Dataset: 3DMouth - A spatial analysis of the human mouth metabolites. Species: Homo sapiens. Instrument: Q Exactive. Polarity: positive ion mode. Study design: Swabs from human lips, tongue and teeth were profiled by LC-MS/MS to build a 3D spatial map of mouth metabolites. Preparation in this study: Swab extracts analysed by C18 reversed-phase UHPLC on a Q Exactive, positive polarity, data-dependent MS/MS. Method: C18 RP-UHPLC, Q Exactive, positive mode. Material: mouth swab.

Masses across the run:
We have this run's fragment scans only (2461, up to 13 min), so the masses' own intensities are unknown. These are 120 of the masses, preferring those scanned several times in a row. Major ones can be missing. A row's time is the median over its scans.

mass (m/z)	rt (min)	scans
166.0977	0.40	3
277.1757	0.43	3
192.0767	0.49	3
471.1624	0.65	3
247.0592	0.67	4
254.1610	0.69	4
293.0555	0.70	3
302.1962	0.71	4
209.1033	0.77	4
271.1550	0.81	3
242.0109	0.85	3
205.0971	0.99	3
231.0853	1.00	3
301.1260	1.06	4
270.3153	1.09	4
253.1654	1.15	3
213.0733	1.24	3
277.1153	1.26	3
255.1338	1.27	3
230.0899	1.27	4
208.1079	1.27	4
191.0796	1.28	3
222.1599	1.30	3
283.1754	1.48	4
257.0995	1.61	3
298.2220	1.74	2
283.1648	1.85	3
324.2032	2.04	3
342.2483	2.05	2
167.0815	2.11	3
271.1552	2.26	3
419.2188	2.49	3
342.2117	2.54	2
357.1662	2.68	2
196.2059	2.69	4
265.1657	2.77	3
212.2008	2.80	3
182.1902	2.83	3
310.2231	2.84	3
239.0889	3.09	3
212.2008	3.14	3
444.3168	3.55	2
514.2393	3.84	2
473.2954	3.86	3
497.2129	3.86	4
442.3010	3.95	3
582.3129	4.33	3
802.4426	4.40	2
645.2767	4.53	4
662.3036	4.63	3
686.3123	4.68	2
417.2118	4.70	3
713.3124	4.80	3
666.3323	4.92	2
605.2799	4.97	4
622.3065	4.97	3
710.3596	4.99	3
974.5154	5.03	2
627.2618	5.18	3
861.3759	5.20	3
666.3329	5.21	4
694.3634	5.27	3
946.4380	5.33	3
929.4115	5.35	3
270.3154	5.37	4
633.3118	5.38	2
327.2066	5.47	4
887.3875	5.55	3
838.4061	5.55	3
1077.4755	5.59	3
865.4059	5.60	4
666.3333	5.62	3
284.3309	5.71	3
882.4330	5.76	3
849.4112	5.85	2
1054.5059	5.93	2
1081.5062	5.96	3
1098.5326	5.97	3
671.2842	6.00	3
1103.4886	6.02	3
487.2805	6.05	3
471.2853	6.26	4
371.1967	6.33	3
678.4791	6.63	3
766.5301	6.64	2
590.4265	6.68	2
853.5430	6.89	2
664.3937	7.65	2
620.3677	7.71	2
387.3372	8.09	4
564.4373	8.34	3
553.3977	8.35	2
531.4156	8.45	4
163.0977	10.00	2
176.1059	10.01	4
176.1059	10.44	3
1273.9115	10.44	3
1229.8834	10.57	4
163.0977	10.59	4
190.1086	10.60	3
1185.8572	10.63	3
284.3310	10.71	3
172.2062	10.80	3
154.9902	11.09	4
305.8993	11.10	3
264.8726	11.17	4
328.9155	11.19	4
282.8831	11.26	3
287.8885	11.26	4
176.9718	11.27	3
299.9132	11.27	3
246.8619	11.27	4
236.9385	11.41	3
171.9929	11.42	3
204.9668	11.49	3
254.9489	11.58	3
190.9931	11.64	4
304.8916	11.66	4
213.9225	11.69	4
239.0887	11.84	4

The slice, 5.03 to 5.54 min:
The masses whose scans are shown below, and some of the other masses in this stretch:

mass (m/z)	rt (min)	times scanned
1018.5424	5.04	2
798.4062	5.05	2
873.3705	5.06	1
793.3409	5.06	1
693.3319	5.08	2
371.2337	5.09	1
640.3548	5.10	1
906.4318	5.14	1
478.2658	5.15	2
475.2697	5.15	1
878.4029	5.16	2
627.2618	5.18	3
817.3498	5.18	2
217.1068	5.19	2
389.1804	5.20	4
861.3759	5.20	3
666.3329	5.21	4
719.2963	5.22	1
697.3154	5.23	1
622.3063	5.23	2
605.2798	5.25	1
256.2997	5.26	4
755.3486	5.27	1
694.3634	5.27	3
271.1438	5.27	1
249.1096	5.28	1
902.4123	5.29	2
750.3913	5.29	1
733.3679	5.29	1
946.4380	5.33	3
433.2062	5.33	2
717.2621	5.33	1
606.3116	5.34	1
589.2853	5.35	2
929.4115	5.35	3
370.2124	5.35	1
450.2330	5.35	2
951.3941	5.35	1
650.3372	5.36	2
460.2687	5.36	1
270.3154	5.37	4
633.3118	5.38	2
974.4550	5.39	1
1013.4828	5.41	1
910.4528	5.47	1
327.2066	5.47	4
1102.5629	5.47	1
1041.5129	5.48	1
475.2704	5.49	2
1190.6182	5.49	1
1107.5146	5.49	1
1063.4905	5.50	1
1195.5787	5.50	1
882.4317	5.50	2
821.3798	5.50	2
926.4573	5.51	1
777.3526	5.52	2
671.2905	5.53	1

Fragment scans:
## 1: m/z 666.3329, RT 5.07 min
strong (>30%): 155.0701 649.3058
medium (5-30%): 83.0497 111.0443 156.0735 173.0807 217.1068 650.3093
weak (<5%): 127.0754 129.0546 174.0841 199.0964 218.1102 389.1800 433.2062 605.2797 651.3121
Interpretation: Likely formula C30H48O15 ([M+NH4]+, ion C30H52NO15+).
Candidates for C30H48O15 [M+NH4]+, with the chance of each:
  O=C1CCCCC(=O)OCCOCCOC(=O)CCCCC(=O)OCCOCCOC(=O)CCCCC(=O)OCCOCCO1 (in silico) 0.21
  other 0.79
Annotated peaks:
  m/z 83.0497 C5H7O+
  m/z 111.0443 C6H7O2+
  m/z 217.1068 C10H17O5+
  m/z 389.1800 C18H29O9+
  m/z 605.2797 C28H45O14+
  m/z 649.3058 C30H49O15+

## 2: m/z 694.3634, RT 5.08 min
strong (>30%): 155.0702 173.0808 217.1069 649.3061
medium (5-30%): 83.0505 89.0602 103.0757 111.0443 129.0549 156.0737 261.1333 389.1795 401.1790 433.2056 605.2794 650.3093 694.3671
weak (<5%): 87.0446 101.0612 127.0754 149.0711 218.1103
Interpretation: Losses from the precursor: C2H7N to 649.3061. Small ions: 89.0602 C4H9O2+, 83.0505 C5H7O+. No confident formula. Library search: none.

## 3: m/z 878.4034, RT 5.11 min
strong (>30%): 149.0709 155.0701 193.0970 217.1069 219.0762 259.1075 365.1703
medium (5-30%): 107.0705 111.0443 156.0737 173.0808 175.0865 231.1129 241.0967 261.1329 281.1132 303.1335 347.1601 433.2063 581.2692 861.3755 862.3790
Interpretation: Ion formula probably C41H60N5O16+.
Annotated peaks:
  m/z 107.0705 C4H11O3+
  m/z 111.0443 C6H7O2+
  m/z 149.0709 C8H9N2O+
  m/z 175.0865 C10H11N2O+
  m/z 193.0970 C10H13N2O2+
  m/z 217.1069 C10H17O5+
  m/z 219.0762 C11H11N2O3+
  m/z 231.1129 C13H15N2O2+
  m/z 241.0967 C14H13N2O2+
  m/z 259.1075 C14H15N2O3+
  m/z 261.1329 C12H21O6+
  m/z 281.1132 C13H17N2O5+
  m/z 303.1335 C16H19N2O4+
  m/z 347.1601 C18H23N2O5+
  m/z 861.3755 C41H57N4O16+
  m/z 862.3790 C40H56N5O16+

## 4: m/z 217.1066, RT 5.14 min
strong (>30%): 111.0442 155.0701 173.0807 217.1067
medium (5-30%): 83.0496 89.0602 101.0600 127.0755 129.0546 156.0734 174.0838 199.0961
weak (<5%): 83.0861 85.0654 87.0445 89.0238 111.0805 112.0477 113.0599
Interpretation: Composition C10H17O5+; not identified further. Possibly formed in the source.
Annotated peaks:
  m/z 83.0496 C5H7O+
  m/z 89.0602 C4H9O2+
  m/z 101.0600 C5H9O2+
  m/z 111.0442 C6H7O2+
  m/z 127.0755 C7H11O2+
  m/z 129.0546 C6H9O3+
  m/z 199.0961 C10H15O4+
  m/z 217.1067 C10H17O5+ (precursor)

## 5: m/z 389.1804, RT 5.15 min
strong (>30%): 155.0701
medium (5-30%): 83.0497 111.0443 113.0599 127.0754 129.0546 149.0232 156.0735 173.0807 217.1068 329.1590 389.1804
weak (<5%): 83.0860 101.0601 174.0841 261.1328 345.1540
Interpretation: [M+H]+ of C18H28O9; best candidate, uncertain: 1,4,7,14,17-pentaoxacyclotricosane-8,13,18,23-tetrone, O=C1CCCCC(=O)OCCOC(=O)CCCCC(=O)OCCOCCO1.
Candidates for C18H28O9 [M+H]+, with the chance of each:
  1,4,7,14,17-pentaoxacyclotricosane-8,13,18,23-tetrone, O=C1CCCCC(=O)OCCOC(=O)CCCCC(=O)OCCOCCO1 0.65
  other 0.35
Annotated peaks:
  m/z 83.0497 C5H7O+
  m/z 111.0443 C6H7O2+
  m/z 113.0599 C6H9O2+
  m/z 127.0754 C7H11O2+
  m/z 129.0546 C6H9O3+
  m/z 149.0232 C8H5O3+
  m/z 217.1068 C10H17O5+
  m/z 329.1590 C16H25O7+
  m/z 389.1804 C18H29O9+ (precursor)

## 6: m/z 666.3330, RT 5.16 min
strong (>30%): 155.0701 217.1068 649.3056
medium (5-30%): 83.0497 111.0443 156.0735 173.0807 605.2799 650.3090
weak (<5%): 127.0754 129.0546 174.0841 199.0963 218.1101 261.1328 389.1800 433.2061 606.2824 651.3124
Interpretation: Likely formula C30H48O15 ([M+NH4]+, ion C30H52NO15+). Likely class: Carboxylic acids and derivatives.
Candidates for C30H48O15 [M+NH4]+, with the chance of each:
  O=C1CCCCC(=O)OCCOCCOC(=O)CCCCC(=O)OCCOCCOC(=O)CCCCC(=O)OCCOCCO1 (in silico) 0.21
  other 0.79
Annotated peaks:
  m/z 83.0497 C5H7O+
  m/z 111.0443 C6H7O2+
  m/z 217.1068 C10H17O5+
  m/z 389.1800 C18H29O9+
  m/z 433.2061 C20H33O10+
  m/z 605.2799 C28H45O14+
  m/z 649.3056 C30H49O15+

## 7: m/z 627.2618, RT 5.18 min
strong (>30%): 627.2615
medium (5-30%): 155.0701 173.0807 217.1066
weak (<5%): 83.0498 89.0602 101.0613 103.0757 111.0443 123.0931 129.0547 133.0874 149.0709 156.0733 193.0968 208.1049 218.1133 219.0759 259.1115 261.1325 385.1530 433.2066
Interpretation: Ion formula probably C28H44NaO14+. Another ion of the same compound would help confirm this.
Annotated peaks:
  m/z 83.0498 C5H7O+
  m/z 89.0602 C4H9O2+
  m/z 101.0613 C5H9O2+
  m/z 103.0757 C5H11O2+
  m/z 111.0443 C6H7O2+
  m/z 129.0547 C6H9O3+
  m/z 385.1530 C18H25O9+
  m/z 627.2615 C28H44NaO14+ (precursor)

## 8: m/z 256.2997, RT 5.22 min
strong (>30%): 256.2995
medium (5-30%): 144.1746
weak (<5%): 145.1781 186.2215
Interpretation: Composition C17H38N+; not identified further.
Annotated peaks:
  m/z 144.1746 C9H22N+
  m/z 186.2215 C12H28N+
  m/z 256.2995 C17H38N+ (precursor)

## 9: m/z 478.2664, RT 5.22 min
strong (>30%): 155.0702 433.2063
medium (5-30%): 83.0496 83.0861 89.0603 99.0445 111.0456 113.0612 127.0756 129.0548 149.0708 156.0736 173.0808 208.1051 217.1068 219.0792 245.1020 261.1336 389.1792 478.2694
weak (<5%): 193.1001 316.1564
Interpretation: Small ions: 113.0612 C6H9O2+, 111.0456 C6H7O2+, 89.0603 C4H9O2+, 83.0861 C6H11+. No confident formula. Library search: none.

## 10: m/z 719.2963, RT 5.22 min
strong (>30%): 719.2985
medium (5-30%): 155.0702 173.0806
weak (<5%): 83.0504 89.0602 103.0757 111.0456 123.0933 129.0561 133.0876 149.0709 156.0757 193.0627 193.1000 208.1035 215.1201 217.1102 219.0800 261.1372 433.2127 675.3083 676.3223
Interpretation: Losses from the precursor: CO2 to 675.3083. Small ions: 123.0933 C7H11N2+, 111.0456 C6H7O2+, 89.0602 C4H9O2+, 83.0504 C5H7O+. Commonly read as 89.0602 (polyethylene glycol unit), though other structures fit. No confident formula. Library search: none.

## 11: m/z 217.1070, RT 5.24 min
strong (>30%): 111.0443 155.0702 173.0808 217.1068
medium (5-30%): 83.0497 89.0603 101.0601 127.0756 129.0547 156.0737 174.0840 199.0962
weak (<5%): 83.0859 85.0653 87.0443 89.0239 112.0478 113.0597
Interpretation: Composition C10H17O5+; not identified further. Possibly formed in the source.
Annotated peaks:
  m/z 83.0497 C5H7O+
  m/z 89.0603 C4H9O2+
  m/z 101.0601 C5H9O2+
  m/z 111.0443 C6H7O2+
  m/z 127.0756 C7H11O2+
  m/z 129.0547 C6H9O3+
  m/z 199.0962 C10H15O4+
  m/z 217.1068 C10H17O5+ (precursor)

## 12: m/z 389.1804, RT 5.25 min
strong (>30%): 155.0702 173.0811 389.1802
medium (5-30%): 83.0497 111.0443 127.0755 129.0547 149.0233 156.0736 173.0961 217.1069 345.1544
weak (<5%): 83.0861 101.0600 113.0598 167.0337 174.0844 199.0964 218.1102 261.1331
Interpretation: [M+H]+ of C18H28O9; best candidate, uncertain: 1,4,7,14,17-pentaoxacyclotricosane-8,13,18,23-tetrone, O=C1CCCCC(=O)OCCOC(=O)CCCCC(=O)OCCOCCO1.
Candidates for C18H28O9 [M+H]+, with the chance of each:
  1,4,7,14,17-pentaoxacyclotricosane-8,13,18,23-tetrone, O=C1CCCCC(=O)OCCOC(=O)CCCCC(=O)OCCOCCO1 0.65
  other 0.35
Annotated peaks:
  m/z 83.0497 C5H7O+
  m/z 111.0443 C6H7O2+
  m/z 127.0755 C7H11O2+
  m/z 129.0547 C6H9O3+
  m/z 149.0233 C8H5O3+
  m/z 173.0961 C12H13O+
  m/z 217.1069 C10H17O5+
  m/z 261.1331 C12H21O6+
  m/z 345.1544 C16H25O8+
  m/z 389.1802 C18H29O9+ (precursor)

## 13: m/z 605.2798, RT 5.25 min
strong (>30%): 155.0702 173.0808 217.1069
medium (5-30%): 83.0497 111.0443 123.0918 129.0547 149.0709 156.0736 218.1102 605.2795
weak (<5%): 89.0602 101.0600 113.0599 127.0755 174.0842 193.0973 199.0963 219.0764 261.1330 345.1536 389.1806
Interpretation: Ion formula probably C28H45O14+. A better scan would help confirm this.
Annotated peaks:
  m/z 83.0497 C5H7O+
  m/z 111.0443 C6H7O2+
  m/z 127.0755 C7H11O2+
  m/z 129.0547 C6H9O3+
  m/z 217.1069 C10H17O5+
  m/z 389.1806 C18H29O9+
  m/z 605.2795 C28H45O14+ (precursor)

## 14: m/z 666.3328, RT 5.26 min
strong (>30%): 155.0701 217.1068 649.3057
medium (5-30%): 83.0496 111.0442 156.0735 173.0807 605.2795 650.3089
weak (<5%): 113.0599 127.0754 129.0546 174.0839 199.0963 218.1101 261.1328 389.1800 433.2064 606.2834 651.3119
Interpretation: Likely formula C30H48O15 ([M+NH4]+, ion C30H52NO15+). Likely class: Carboxylic acids and derivatives.
Candidates for C30H48O15 [M+NH4]+, with the chance of each:
  O=C1CCCCC(=O)OCCOCCOC(=O)CCCCC(=O)OCCOCCOC(=O)CCCCC(=O)OCCOCCO1 (in silico) 0.21
  other 0.79
Annotated peaks:
  m/z 83.0496 C5H7O+
  m/z 111.0442 C6H7O2+
  m/z 217.1068 C10H17O5+
  m/z 389.1800 C18H29O9+
  m/z 605.2795 C28H45O14+
  m/z 649.3057 C30H49O15+

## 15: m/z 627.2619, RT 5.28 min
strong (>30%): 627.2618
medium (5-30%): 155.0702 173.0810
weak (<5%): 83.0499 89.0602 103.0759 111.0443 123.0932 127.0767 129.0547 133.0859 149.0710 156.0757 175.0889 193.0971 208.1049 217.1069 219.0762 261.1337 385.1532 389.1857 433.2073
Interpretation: Ion formula probably C28H44NaO14+. Another ion of the same compound would help confirm this.
Annotated peaks:
  m/z 83.0499 C5H7O+
  m/z 89.0602 C4H9O2+
  m/z 103.0759 C5H11O2+
  m/z 111.0443 C6H7O2+
  m/z 127.0767 C7H11O2+
  m/z 129.0547 C6H9O3+
  m/z 385.1532 C18H25O9+
  m/z 627.2618 C28H44NaO14+ (precursor)

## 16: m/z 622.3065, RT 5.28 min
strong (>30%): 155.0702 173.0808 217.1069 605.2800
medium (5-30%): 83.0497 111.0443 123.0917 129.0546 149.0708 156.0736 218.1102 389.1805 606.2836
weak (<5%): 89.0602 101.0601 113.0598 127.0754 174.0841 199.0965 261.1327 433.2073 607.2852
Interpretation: Likely formula C28H44O14 ([M+NH4]+, ion C28H48NO14+).
Annotated peaks:
  m/z 83.0497 C5H7O+
  m/z 111.0443 C6H7O2+
  m/z 127.0754 C7H11O2+
  m/z 129.0546 C6H9O3+
  m/z 217.1069 C10H17O5+
  m/z 389.1805 C18H29O9+
  m/z 605.2800 C28H45O14+

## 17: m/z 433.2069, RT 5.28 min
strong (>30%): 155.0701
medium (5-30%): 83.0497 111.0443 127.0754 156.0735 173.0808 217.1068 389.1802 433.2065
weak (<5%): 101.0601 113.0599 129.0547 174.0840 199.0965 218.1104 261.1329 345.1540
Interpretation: [M+H]+ of C20H32O10; best candidate, uncertain: 1,4,7,14,17,20-hexaoxacyclohexacosane-8,13,21,26-tetrone, O=C1CCCCC(=O)OCCOCCOC(=O)CCCCC(=O)OCCOCCO1. Likely class: Carboxylic acids and derivatives.
Candidates for C20H32O10 [M+H]+, with the chance of each:
  1,4,7,14,17,20-hexaoxacyclohexacosane-8,13,21,26-tetrone, O=C1CCCCC(=O)OCCOCCOC(=O)CCCCC(=O)OCCOCCO1 0.67
  other 0.33
Annotated peaks:
  m/z 83.0497 C5H7O+
  m/z 111.0443 C6H7O2+
  m/z 127.0754 C7H11O2+
  m/z 217.1068 C10H17O5+
  m/z 389.1802 C18H29O9+
  m/z 433.2065 C20H33O10+ (precursor)

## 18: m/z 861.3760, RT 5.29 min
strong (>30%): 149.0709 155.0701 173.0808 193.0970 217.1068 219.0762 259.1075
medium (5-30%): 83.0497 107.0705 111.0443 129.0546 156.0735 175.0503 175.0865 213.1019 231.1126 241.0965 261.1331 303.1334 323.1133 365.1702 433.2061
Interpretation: Small ions: 107.0705 C4H11O3+. No confident formula. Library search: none.

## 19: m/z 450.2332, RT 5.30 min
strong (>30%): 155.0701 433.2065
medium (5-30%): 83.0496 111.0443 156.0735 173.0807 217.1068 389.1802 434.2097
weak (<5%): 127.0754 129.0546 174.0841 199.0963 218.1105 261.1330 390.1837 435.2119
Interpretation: [M+NH4]+ of C20H32O10, probably 1,4,7,14,17,20-hexaoxacyclohexacosane-8,13,21,26-tetrone, O=C1CCCCC(=O)OCCOCCOC(=O)CCCCC(=O)OCCOCCO1.
Candidates for C20H32O10 [M+NH4]+, with the chance of each:
  1,4,7,14,17,20-hexaoxacyclohexacosane-8,13,21,26-tetrone, O=C1CCCCC(=O)OCCOCCOC(=O)CCCCC(=O)OCCOCCO1 0.74
  other 0.26
Annotated peaks:
  m/z 83.0496 C5H7O+
  m/z 111.0443 C6H7O2+
  m/z 217.1068 C10H17O5+
  m/z 389.1802 C18H29O9+
  m/z 433.2065 C20H33O10+

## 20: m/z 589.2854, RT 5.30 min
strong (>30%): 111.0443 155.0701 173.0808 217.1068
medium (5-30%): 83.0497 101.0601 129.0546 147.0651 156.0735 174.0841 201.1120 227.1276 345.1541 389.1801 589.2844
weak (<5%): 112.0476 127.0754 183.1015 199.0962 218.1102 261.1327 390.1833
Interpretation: Ion formula probably C28H45O13+.
Annotated peaks:
  m/z 83.0497 C5H7O+
  m/z 101.0601 C5H9O2+
  m/z 111.0443 C6H7O2+
  m/z 127.0754 C7H11O2+
  m/z 129.0546 C6H9O3+
  m/z 147.0651 C6H11O4+
  m/z 183.1015 C10H15O3+
  m/z 201.1120 C10H17O4+
  m/z 217.1068 C10H17O5+
  m/z 227.1276 C12H19O4+
  m/z 345.1541 C16H25O8+
  m/z 389.1801 C18H29O9+
  m/z 589.2844 C28H45O13+ (precursor)

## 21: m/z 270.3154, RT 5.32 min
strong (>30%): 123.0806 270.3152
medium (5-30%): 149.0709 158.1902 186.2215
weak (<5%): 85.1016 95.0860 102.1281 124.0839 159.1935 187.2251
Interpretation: Composition C18H40N+; not identified further.

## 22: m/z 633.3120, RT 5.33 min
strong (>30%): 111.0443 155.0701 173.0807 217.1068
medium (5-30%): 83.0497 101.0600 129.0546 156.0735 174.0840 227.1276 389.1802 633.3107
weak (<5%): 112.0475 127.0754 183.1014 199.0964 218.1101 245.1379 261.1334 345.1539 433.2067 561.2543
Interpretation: Ion formula probably C30H49O14+.
Annotated peaks:
  m/z 83.0497 C5H7O+
  m/z 101.0600 C5H9O2+
  m/z 111.0443 C6H7O2+
  m/z 127.0754 C7H11O2+
  m/z 129.0546 C6H9O3+
  m/z 183.1014 C10H15O3+
  m/z 217.1068 C10H17O5+
  m/z 227.1276 C12H19O4+
  m/z 245.1379 C12H21O5+
  m/z 345.1539 C16H25O8+
  m/z 389.1802 C18H29O9+
  m/z 433.2067 C20H33O10+
  m/z 633.3107 C30H49O14+ (precursor)

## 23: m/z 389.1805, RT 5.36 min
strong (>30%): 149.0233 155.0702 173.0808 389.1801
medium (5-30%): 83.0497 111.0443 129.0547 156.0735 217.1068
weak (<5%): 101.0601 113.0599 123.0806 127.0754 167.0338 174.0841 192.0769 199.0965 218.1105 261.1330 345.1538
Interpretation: [M+H]+ of C18H28O9; best candidate, uncertain: 1,4,7,14,17-pentaoxacyclotricosane-8,13,18,23-tetrone, O=C1CCCCC(=O)OCCOC(=O)CCCCC(=O)OCCOCCO1.
Candidates for C18H28O9 [M+H]+, with the chance of each:
  1,4,7,14,17-pentaoxacyclotricosane-8,13,18,23-tetrone, O=C1CCCCC(=O)OCCOC(=O)CCCCC(=O)OCCOCCO1 0.65
  other 0.35
Annotated peaks:
  m/z 83.0497 C5H7O+
  m/z 111.0443 C6H7O2+
  m/z 127.0754 C7H11O2+
  m/z 129.0547 C6H9O3+
  m/z 149.0233 C8H5O3+
  m/z 217.1068 C10H17O5+
  m/z 345.1538 C16H25O8+
  m/z 389.1801 C18H29O9+ (precursor)

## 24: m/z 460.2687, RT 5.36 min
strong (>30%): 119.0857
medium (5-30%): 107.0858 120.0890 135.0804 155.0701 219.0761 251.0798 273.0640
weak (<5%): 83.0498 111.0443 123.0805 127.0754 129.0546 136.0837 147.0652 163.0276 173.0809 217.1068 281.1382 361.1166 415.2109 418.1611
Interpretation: Ion formula probably C26H38NO6+. A better scan would help confirm this.
Annotated peaks:
  m/z 107.0858 C8H11+
  m/z 111.0443 C6H7O2+
  m/z 119.0857 C9H11+
  m/z 135.0804 C9H11O+
  m/z 415.2109 C24H31O6+

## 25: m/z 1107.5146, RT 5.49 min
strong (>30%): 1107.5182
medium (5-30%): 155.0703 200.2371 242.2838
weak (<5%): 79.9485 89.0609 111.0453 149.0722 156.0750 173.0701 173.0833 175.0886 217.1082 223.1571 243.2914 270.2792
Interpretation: Small ions: 111.0453 C6H7O2+, 89.0609 C4H9O2+. No confident formula. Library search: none.

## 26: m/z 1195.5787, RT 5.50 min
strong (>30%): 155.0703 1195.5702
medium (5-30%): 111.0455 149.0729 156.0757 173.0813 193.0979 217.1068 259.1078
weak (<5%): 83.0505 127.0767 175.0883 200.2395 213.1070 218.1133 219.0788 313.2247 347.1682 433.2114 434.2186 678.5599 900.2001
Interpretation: Small ions: 127.0767 C7H11O2+, 111.0455 C6H7O2+, 83.0505 C5H7O+. No confident formula. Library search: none.

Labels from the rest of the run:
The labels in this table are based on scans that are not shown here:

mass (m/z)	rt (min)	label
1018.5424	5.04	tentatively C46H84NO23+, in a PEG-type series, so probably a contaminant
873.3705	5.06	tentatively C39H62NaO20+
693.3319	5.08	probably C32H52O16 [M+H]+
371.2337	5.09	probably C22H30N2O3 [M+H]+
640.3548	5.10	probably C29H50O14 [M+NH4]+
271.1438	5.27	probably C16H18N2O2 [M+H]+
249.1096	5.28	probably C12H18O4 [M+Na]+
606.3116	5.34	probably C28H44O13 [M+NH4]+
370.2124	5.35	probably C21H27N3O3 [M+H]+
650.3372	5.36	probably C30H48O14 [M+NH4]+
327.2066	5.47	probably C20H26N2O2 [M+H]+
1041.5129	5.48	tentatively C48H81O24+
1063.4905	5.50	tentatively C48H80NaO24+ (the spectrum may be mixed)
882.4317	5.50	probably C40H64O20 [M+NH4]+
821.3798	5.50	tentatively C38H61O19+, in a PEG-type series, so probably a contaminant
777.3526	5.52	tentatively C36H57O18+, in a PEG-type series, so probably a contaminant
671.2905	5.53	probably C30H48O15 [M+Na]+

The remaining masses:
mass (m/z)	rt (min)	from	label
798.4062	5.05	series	likely a PEG-type polymer or detergent, one of a series with steps of C2H4O
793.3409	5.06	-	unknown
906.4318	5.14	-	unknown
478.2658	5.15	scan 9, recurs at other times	unknown (perhaps background, or a peak's tail)
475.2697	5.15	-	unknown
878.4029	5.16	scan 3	tentatively C41H60N5O16+
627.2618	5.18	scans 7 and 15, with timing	probably [M+Na]+ of the molecule that gives 622.3063 (C28H44O14), in a PEG-type series, so probably a contaminant
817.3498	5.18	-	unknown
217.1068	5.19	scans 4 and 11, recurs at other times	C10H17O5+ (perhaps background, or a peak's tail)
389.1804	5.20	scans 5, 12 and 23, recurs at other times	tentatively 1,4,7,14,17-pentaoxacyclotricosane-8,13,18,23-tetrone, C18H28O9 [M+H]+, usually a lab contaminant (perhaps background, or a peak's tail)
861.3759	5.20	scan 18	unknown
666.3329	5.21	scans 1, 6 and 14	probably C30H48O15 [M+NH4]+, in a PEG-type series, so probably a contaminant
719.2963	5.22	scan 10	unknown
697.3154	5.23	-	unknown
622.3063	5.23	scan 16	probably C28H44O14 [M+NH4]+, in a PEG-type series, so probably a contaminant
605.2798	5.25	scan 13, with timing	probably [M+H]+ of the molecule that gives 622.3063 (C28H44O14), in a PEG-type series, so probably a contaminant
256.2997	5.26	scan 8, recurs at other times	C17H38N+ (perhaps background, or a peak's tail)
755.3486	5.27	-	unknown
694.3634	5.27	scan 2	unknown
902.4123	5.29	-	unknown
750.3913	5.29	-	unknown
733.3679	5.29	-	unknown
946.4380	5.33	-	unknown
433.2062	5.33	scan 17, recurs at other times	tentatively 1,4,7,14,17,20-hexaoxacyclohexacosane-8,13,21,26-tetrone, C20H32O10 [M+H]+, usually a lab contaminant (perhaps background, or a peak's tail)
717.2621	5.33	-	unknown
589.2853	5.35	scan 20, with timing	probably [M+H]+ of the molecule that gives 606.3116 (C28H44O13)
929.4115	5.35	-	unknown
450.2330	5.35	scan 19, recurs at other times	likely 1,4,7,14,17,20-hexaoxacyclohexacosane-8,13,21,26-tetrone, C20H32O10 [M+NH4]+, usually a lab contaminant (perhaps background, or a peak's tail)
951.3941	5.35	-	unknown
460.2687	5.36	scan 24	tentatively C26H38NO6+
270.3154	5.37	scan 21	probably C18H40N+
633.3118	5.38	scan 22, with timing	probably [M+H]+ of the molecule that gives 650.3372 (C30H48O14)
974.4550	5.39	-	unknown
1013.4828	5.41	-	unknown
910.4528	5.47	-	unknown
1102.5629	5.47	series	likely a PEG-type polymer or detergent, one of a series with steps of C2H4O
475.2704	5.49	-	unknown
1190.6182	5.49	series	likely a PEG-type polymer or detergent, one of a series with steps of C2H4O
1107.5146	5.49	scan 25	unknown
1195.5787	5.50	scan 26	unknown
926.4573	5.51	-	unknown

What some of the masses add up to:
- At 5.23 min, 3 masses probably come from one molecule, C28H44O14, in a PEG-type series, so probably a contaminant: 622.3063 [M+NH4]+, 605.2798 [M+H]+ and 627.2618 [M+Na]+.
- At 5.34 min, 2 masses probably come from one molecule, C28H44O13: 606.3116 [M+NH4]+ and 589.2853 [M+H]+.
- At 5.36 min, 2 masses probably come from one molecule, C30H48O14: 650.3372 [M+NH4]+ and 633.3118 [M+H]+.